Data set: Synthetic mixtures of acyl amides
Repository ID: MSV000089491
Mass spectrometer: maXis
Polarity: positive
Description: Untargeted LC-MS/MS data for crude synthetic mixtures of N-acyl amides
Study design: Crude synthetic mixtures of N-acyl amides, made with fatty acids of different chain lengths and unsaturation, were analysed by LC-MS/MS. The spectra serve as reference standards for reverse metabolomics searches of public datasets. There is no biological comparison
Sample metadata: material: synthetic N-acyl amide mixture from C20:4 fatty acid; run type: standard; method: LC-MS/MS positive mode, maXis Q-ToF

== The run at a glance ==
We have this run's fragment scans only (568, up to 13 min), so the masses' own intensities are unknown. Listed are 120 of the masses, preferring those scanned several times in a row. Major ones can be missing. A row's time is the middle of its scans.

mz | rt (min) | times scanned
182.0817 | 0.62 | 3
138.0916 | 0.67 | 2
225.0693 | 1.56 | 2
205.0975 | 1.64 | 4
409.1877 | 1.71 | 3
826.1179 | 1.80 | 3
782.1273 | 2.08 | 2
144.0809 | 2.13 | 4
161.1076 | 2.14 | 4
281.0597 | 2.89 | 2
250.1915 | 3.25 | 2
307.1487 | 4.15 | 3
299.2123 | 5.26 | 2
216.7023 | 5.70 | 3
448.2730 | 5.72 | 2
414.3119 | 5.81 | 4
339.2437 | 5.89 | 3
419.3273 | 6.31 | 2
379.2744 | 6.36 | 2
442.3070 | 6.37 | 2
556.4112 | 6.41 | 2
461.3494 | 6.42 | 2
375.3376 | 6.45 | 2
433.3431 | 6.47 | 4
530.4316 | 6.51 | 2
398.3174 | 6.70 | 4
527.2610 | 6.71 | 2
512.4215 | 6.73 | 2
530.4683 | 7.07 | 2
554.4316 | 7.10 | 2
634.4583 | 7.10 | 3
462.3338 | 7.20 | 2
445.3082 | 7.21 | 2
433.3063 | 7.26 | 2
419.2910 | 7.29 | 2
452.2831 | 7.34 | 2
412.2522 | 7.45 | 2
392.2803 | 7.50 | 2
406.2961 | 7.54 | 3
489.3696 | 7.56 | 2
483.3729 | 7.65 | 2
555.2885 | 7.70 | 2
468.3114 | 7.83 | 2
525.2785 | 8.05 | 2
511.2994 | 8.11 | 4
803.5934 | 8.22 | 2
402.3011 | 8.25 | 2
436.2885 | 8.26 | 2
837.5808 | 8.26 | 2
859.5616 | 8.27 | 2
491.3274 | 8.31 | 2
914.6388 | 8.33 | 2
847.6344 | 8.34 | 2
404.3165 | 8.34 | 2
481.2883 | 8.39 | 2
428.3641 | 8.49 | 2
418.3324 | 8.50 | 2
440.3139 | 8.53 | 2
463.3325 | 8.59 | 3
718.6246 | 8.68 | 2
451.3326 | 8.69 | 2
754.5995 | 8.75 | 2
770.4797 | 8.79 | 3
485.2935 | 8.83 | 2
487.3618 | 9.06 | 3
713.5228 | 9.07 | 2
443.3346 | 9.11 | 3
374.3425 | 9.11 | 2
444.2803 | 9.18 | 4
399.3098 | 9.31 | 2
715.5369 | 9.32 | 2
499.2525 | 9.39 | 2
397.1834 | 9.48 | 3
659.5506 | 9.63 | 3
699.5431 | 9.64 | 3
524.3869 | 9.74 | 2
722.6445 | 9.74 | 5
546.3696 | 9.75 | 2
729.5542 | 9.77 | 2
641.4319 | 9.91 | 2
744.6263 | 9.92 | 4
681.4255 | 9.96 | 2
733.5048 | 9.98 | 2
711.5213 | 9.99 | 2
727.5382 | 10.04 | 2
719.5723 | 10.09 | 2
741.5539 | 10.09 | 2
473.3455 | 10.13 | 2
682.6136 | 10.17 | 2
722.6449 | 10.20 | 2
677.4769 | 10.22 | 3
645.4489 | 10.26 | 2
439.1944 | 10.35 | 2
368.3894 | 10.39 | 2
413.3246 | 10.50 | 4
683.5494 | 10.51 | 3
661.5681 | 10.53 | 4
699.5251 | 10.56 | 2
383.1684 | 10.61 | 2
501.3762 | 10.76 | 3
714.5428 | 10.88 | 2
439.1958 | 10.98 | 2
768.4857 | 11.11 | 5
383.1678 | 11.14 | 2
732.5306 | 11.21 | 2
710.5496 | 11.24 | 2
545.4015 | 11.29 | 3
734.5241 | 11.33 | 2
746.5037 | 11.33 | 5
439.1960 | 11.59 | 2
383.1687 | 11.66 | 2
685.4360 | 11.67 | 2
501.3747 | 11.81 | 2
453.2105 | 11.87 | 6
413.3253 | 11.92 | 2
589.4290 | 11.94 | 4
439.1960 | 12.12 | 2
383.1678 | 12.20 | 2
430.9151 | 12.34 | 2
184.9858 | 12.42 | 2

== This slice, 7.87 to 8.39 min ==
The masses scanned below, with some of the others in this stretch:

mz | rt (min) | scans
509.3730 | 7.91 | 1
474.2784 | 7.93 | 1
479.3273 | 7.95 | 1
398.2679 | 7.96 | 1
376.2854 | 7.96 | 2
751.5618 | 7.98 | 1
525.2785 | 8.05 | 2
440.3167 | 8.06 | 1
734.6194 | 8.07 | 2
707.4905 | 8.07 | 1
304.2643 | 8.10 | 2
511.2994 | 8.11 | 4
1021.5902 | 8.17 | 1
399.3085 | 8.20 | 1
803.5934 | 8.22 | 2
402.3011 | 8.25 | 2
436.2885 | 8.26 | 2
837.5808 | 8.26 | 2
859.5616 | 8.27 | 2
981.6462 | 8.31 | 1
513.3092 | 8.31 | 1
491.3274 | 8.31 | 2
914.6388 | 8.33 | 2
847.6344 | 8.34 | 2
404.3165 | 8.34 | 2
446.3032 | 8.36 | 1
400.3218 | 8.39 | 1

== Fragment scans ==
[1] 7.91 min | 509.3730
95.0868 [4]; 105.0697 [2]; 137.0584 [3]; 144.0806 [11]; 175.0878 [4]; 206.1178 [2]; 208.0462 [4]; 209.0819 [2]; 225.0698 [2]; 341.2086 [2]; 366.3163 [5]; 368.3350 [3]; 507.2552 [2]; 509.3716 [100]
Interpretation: Low-mass fragments fit 105.0697 C8H9+. Formula: undetermined. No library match.

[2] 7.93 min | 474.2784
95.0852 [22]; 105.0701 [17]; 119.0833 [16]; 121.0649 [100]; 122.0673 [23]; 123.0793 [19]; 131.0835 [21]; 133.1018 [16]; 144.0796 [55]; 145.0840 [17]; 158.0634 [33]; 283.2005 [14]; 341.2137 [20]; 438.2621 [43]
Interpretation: Tentative composition C32H37NNaO+. Another ion of the same compound would help confirm this.

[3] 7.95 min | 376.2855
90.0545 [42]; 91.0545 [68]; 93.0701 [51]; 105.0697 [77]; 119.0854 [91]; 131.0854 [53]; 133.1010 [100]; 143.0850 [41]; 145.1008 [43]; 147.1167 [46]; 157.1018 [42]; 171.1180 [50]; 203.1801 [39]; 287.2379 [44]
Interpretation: Ion formula C23H38NO3+; adduct and structure open. Confidence 1.00. Likely class: Carboxylic acids and derivatives.
Peaks:
- 287.2379 C20H31O+ loss of C3H7NO2
- 203.1801 C15H23+
- 171.1180 C13H15+
- 157.1018 C12H13+
- 147.1167 C11H15+
- 145.1008 C11H13+
- 143.0850 C11H11+
- 133.1010 C10H13+
- 131.0854 C10H11+
- 119.0854 C9H11+
- 105.0697 C8H9+
- 93.0701 C7H9+
- 91.0545 C7H7+
- 90.0545 C3H8NO2+

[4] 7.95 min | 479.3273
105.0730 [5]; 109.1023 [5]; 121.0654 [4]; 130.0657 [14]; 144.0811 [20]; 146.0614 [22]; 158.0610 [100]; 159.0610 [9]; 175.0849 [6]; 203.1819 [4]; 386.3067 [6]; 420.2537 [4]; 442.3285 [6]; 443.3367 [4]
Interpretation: Tentative composition C30H43N2O3+. Confidence 0.83.
Peaks:
- 386.3067 C25H40NO2+ loss of C5H3NO
- 158.0610 C10H8NO+
- 130.0657 C9H8N+

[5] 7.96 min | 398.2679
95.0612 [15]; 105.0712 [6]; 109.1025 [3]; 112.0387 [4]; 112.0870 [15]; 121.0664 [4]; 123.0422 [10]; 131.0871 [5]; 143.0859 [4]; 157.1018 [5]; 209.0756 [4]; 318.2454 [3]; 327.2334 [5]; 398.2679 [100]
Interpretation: Ion formula C23H37NNaO3+; adduct and structure open. Another ion of the same compound would help confirm this.

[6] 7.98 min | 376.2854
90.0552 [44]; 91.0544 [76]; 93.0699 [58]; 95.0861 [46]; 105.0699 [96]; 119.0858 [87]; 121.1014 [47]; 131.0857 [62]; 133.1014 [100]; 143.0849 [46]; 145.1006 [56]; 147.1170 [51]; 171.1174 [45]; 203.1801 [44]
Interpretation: Ion formula C23H38NO3+; adduct and structure open. Confidence 1.00. Likely class: Carboxylic acids and derivatives.
Peaks:
- 203.1801 C15H23+
- 171.1174 C13H15+
- 147.1170 C11H15+
- 145.1006 C11H13+
- 143.0849 C11H11+
- 133.1014 C10H13+
- 131.0857 C10H11+
- 121.1014 C9H13+
- 119.0858 C9H11+
- 105.0699 C8H9+
- 95.0861 C7H11+
- 93.0699 C7H9+
- 91.0544 C7H7+
- 90.0552 C3H8NO2+

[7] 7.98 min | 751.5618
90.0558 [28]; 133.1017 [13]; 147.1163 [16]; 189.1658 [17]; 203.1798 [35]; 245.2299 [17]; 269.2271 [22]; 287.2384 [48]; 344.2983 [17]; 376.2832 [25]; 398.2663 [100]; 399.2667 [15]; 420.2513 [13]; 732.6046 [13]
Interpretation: Tentative composition C46H75N2O6+. This scan alone may not settle the call. Confidence 0.87.
Peaks:
- 420.2513 C24H36O6+•
- 398.2663 C22H38O6+•
- 287.2384 C20H31O+
- 269.2271 C20H29+
- 203.1798 C15H23+
- 147.1163 C11H15+
- 133.1017 C10H13+
- 90.0558 C3H8NO2+

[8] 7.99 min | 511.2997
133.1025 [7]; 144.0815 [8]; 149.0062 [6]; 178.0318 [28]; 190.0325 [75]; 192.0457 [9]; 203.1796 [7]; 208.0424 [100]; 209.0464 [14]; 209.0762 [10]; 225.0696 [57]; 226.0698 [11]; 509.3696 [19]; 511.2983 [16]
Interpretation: Formula: undetermined. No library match.

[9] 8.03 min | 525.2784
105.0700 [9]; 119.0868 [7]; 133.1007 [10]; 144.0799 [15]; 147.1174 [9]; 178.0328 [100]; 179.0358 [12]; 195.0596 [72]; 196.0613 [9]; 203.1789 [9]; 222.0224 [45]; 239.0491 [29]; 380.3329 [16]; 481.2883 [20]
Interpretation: Losses from the precursor: CO2 to 481.2883. Low-mass fragments fit 147.1174 C11H15+, 133.1007 C10H13+, 105.0700 C8H9+. Formula: undetermined. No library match.

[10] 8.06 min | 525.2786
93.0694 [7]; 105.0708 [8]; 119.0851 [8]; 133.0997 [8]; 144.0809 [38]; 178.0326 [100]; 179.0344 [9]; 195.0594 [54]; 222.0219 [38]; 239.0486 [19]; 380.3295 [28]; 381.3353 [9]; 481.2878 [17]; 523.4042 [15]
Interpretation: Losses from the precursor: CO2 to 481.2878. Low-mass fragments fit 119.0851 C9H11+, 93.0694 C7H9+. Formula candidates: C30H41N2O4S+ 0.21. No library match.

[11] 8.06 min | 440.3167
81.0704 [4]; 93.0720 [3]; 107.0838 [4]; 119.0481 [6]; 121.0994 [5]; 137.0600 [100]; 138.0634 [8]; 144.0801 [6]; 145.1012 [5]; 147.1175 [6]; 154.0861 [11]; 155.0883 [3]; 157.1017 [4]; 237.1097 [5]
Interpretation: Probably FA 20:4 amide of dopamine, C28H41NO3, as [M+H]+. Confidence 0.77.
Peaks:
- 154.0861 C8H12NO2+
- 147.1175 C11H15+
- 145.1012 C11H13+
- 137.0600 C8H9O2+

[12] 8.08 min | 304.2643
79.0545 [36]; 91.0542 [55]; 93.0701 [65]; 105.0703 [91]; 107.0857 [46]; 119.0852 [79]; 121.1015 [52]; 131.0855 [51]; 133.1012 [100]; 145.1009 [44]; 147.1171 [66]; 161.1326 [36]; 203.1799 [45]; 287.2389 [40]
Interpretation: Level 3: C20H33NO | [M+H]+ | FA 20:4 amide or isomer. Belongs to fatty acid amide.
Peaks:
- 203.1799 C15H23+
- 161.1326 C12H17+
- 147.1171 C11H15+
- 145.1009 C11H13+
- 133.1012 C10H13+
- 131.0855 C10H11+
- 121.1015 C9H13+
- 119.0852 C9H11+
- 107.0857 C8H11+
- 105.0703 C8H9+
- 93.0701 C7H9+
- 91.0542 C7H7+

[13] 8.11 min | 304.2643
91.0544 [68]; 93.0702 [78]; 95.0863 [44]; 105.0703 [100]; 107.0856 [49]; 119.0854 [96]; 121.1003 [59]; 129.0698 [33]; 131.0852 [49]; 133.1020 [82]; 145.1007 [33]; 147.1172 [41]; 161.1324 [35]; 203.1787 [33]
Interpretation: [M+H]+ of C20H33NO. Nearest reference: FA 20:4 amide; the fit is partial. The chain is known only by its carbons and double bonds. Class: fatty acid amide.
Peaks:
- 161.1324 C12H17+
- 147.1172 C11H15+
- 145.1007 C11H13+
- 133.1020 C10H13+
- 131.0852 C10H11+
- 119.0854 C9H11+
- 107.0856 C8H11+
- 105.0703 C8H9+
- 95.0863 C7H11+
- 93.0702 C7H9+
- 91.0544 C7H7+

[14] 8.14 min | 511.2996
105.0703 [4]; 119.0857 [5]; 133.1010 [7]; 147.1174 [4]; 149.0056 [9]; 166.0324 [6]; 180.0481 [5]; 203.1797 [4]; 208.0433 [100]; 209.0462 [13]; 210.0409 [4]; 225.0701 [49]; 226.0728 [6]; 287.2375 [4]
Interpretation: Low-mass fragments fit 133.1010 C10H13+, 119.0857 C9H11+. Formula: undetermined. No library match.

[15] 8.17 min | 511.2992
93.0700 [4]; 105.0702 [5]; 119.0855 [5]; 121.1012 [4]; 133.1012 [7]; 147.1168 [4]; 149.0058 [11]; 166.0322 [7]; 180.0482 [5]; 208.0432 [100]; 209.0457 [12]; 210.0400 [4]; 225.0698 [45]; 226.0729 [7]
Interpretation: Low-mass fragments fit 133.1012 C10H13+, 119.0855 C9H11+, 105.0702 C8H9+. Formula: undetermined. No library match.

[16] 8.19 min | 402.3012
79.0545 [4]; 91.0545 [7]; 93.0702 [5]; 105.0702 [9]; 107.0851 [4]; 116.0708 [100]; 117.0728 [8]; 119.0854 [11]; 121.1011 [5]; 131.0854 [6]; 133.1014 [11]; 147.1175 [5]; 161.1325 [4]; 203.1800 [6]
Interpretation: Ion formula C25H40NO3+; adduct and structure open. Confidence 0.99.
Peaks:
- 203.1800 C15H23+
- 161.1325 C12H17+
- 147.1175 C11H15+
- 133.1014 C10H13+
- 131.0854 C10H11+
- 121.1011 C9H13+
- 119.0854 C9H11+
- 116.0708 C5H10NO2+
- 107.0851 C8H11+
- 105.0702 C8H9+
- 93.0702 C7H9+
- 91.0545 C7H7+
- 79.0545 C6H7+

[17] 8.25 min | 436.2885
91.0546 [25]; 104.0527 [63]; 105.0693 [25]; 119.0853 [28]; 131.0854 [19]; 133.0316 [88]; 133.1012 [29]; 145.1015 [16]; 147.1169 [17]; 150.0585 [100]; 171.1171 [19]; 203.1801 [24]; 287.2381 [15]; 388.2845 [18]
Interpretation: Ion C25H42NO3S+, likely [M+H]+ of C25H41NO3S; structure open. Confidence 0.94. Likely class: Carboxylic acids and derivatives.
Peaks:
- 388.2845 C24H38NO3+ loss of CH4S
- 287.2381 C20H31O+
- 203.1801 C15H23+
- 171.1171 C13H15+
- 150.0585 C5H12NO2S+
- 147.1169 C11H15+
- 145.1015 C11H13+
- 133.1012 C10H13+
- 133.0316 C5H9O2S+
- 131.0854 C10H11+
- 119.0853 C9H11+
- 105.0693 C8H9+
- 104.0527 C4H10NS+
- 91.0546 C7H7+

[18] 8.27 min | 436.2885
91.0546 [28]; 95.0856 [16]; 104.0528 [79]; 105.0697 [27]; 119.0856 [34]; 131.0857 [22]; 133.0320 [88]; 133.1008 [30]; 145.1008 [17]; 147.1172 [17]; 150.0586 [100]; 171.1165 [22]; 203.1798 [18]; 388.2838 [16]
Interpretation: Ion C25H42NO3S+, likely [M+H]+ of C25H41NO3S; structure open. Confidence 0.99. Likely class: Carboxylic acids and derivatives.
Peaks:
- 388.2838 C24H38NO3+ loss of CH4S
- 203.1798 C15H23+
- 171.1165 C13H15+
- 150.0586 C5H12NO2S+
- 147.1172 C11H15+
- 145.1008 C11H13+
- 133.1008 C10H13+
- 133.0320 C5H9O2S+
- 131.0857 C10H11+
- 119.0856 C9H11+
- 105.0697 C8H9+
- 104.0528 C4H10NS+
- 95.0856 C7H11+
- 91.0546 C7H7+

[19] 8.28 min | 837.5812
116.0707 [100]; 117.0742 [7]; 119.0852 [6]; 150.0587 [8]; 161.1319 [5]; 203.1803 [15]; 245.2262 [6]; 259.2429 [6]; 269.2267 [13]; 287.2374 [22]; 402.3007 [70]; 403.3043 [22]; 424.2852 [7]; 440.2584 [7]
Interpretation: Low-mass fragments fit 119.0852 C9H11+, 116.0707 C5H10NO2+. Formula: undetermined. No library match.

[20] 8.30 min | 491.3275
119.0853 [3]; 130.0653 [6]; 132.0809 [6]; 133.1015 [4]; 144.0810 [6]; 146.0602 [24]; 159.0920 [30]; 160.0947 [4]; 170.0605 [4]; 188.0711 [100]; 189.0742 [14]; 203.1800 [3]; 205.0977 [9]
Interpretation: Ion formula C31H43N2O3+; adduct and structure open. Confidence 1.00. Likely class: Carboxylic acids and derivatives.
Peaks:
- 205.0977 C11H13N2O2+
- 188.0711 C11H10NO2+
- 170.0605 C11H8NO+
- 159.0920 C10H11N2+
- 146.0602 C9H8NO+
- 133.1015 C10H13+
- 132.0809 C9H10N+
- 130.0653 C9H8N+

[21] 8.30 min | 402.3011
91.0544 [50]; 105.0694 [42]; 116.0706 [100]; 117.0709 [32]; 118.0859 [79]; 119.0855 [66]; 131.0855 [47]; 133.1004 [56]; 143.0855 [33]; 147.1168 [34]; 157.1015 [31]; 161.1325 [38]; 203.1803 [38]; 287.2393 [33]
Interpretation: Ion formula C25H40NO3+; adduct and structure open. Confidence 0.99.
Peaks:
- 203.1803 C15H23+
- 161.1325 C12H17+
- 157.1015 C12H13+
- 147.1168 C11H15+
- 143.0855 C11H11+
- 133.1004 C10H13+
- 131.0855 C10H11+
- 119.0855 C9H11+
- 118.0859 C5H12NO2+
- 117.0709 C9H9+
- 116.0706 C5H10NO2+
- 105.0694 C8H9+
- 91.0544 C7H7+

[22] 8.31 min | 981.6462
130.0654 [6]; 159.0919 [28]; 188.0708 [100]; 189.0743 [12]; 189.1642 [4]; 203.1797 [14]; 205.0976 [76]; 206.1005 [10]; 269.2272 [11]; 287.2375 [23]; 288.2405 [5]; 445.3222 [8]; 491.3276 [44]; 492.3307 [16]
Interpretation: Tentatively the lipid FA 20:4 amide of tryptophan (C31H42N2O3, [2M+H]+). Another ion of the same compound would help confirm this. Confidence 0.55.
Peaks:
- 491.3276 C31H43N2O3+
- 445.3222 C30H41N2O+
- 287.2375 C20H31O+
- 269.2272 C20H29+
- 205.0976 C11H13N2O2+
- 203.1797 C15H23+
- 189.1642 C14H21+
- 188.0708 C11H10NO2+
- 159.0919 C10H11N2+
- 130.0654 C9H8N+

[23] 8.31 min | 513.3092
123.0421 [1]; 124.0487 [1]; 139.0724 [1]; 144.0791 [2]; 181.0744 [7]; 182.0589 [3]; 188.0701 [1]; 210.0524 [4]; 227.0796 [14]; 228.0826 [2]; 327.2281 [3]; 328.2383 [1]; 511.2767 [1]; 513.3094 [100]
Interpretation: Comes out with scan 22, and together they fit one molecule, C31H42N2O3, as [2M+H]+ there and [M+Na]+ here. So this ion is probably C31H42N2NaO3+.
Peaks:
- 513.3094 C31H42N2NaO3+ precursor
- 227.0796 C11H12N2NaO2+
- 210.0524 C11H9NNaO2+
- 188.0701 C11H10NO2+
- 182.0589 C10H9NNaO+
- 181.0744 C10H10N2Na+
- 123.0421 C5H8NaO2+

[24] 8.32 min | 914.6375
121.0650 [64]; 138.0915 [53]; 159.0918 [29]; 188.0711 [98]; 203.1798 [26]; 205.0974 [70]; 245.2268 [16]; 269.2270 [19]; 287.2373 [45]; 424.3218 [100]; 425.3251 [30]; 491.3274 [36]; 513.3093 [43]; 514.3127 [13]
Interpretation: Low-mass fragments fit 159.0918 C10H11N2+, 138.0915 C8H12NO+, 121.0650 C8H9O+. Possible markers: 159.0918 (tryptophan immonium). Formula: undetermined. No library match.

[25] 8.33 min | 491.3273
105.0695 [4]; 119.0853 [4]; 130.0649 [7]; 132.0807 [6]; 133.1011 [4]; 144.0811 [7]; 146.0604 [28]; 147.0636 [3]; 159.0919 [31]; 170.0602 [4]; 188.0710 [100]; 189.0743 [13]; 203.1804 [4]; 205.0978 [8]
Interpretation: Elutes with scan 22, and the two masses fit one molecule, C31H42N2O3, as [2M+H]+ there and [M+H]+ here. That would make the ion C31H43N2O3+.
Peaks:
- 205.0978 C11H13N2O2+
- 188.0710 C11H10NO2+
- 159.0919 C10H11N2+
- 146.0604 C9H8NO+
- 132.0807 C9H10N+
- 130.0649 C9H8N+

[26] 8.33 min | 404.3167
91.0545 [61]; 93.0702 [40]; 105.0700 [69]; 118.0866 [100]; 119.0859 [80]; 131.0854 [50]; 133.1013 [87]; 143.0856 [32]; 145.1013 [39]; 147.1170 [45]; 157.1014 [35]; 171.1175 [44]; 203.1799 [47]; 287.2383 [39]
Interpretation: Ion C25H42NO3+, likely [M+H]+ of C25H41NO3; structure open. Confidence 0.97. Likely class: Carboxylic acids and derivatives.
Peaks:
- 287.2383 C20H31O+
- 203.1799 C15H23+
- 171.1175 C13H15+
- 157.1014 C12H13+
- 147.1170 C11H15+
- 145.1013 C11H13+
- 143.0856 C11H11+
- 133.1013 C10H13+
- 131.0854 C10H11+
- 119.0859 C9H11+
- 118.0866 C5H12NO2+
- 105.0700 C8H9+
- 93.0702 C7H9+
- 91.0545 C7H7+

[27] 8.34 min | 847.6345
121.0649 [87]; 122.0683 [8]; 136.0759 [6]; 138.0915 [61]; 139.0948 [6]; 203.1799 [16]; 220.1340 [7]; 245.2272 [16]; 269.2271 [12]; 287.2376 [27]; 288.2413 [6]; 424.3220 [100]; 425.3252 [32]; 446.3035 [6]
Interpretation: The ion at 424.3220 would be the monomer if this is a proton-bound dimer. Low-mass fragments fit 138.0915 C8H12NO+, 136.0759 C8H10NO+, 121.0649 C8H9O+. Formula: undetermined. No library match.

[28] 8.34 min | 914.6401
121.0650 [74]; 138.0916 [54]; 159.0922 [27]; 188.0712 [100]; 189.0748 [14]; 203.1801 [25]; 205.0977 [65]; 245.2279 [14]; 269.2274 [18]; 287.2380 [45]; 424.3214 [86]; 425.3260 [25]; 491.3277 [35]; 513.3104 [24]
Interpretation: Low-mass fragments fit 159.0922 C10H11N2+, 138.0916 C8H12NO+, 121.0650 C8H9O+. Possible markers: 159.0922 (tryptophan immonium). Formula: undetermined. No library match.

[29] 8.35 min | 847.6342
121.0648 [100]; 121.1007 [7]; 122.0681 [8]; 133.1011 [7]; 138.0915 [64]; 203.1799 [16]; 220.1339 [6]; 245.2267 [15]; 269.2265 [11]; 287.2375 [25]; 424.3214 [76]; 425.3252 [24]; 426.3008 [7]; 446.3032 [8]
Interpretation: The ion at 424.3214 would be the monomer if this is a proton-bound dimer. Low-mass fragments fit 138.0915 C8H12NO+, 133.1011 C10H13+, 121.0648 C8H9O+. Formula: undetermined. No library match.

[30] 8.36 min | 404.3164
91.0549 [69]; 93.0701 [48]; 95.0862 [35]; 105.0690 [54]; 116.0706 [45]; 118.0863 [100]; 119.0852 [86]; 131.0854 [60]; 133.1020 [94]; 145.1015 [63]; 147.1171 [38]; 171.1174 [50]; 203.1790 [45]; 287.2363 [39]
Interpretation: Ion C25H42NO3+, likely [M+H]+ of C25H41NO3; structure open. Confidence 0.96. Likely class: Carboxylic acids and derivatives.
Peaks:
- 287.2363 C20H31O+
- 203.1790 C15H23+
- 171.1174 C13H15+
- 147.1171 C11H15+
- 145.1015 C11H13+
- 133.1020 C10H13+
- 131.0854 C10H11+
- 119.0852 C9H11+
- 118.0863 C5H12NO2+
- 116.0706 C5H10NO2+
- 105.0690 C8H9+
- 95.0862 C7H11+
- 93.0701 C7H9+
- 91.0549 C7H7+

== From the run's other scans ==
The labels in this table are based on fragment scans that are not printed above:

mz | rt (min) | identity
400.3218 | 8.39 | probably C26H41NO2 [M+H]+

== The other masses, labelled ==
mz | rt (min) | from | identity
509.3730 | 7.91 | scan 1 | unknown
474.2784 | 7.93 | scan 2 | tentatively C32H37NNaO+
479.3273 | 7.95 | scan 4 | tentatively C30H43N2O3+
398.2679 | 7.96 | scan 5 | probably C23H37NNaO3+
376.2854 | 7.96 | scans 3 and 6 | C23H38NO3+
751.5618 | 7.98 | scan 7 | tentatively C46H75N2O6+
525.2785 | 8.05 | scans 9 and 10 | unknown
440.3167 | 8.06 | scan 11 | likely FA 20:4 amide of dopamine, C28H41NO3 [M+H]+
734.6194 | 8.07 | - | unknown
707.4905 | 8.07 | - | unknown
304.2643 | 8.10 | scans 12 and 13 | tentatively FA 20:4 amide or an isomer, C20H33NO [M+H]+
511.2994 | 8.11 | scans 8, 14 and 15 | unknown
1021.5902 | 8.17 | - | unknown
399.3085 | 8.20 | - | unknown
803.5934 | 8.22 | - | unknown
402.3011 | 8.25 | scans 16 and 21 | C25H40NO3+
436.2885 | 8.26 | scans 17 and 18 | probably C25H41NO3S [M+H]+
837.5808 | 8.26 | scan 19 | unknown
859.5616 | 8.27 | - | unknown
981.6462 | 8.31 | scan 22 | tentatively FA 20:4 amide of tryptophan, C31H42N2O3 [2M+H]+
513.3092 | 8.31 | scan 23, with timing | probably [M+Na]+ of the molecule that gives 981.6462 (tentatively FA 20:4 amide of tryptophan)
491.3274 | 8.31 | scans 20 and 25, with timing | probably [M+H]+ of the molecule that gives 981.6462 (tentatively FA 20:4 amide of tryptophan)
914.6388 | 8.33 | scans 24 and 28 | unknown
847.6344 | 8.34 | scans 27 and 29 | unknown
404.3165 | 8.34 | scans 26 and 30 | probably C25H41NO3 [M+H]+
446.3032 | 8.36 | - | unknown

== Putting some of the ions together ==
- At 8.31 min, 3 masses probably come from one molecule, tentatively FA 20:4 amide of tryptophan (C31H42N2O3): 981.6462 [2M+H]+, 491.3274 [M+H]+ and 513.3092 [M+Na]+.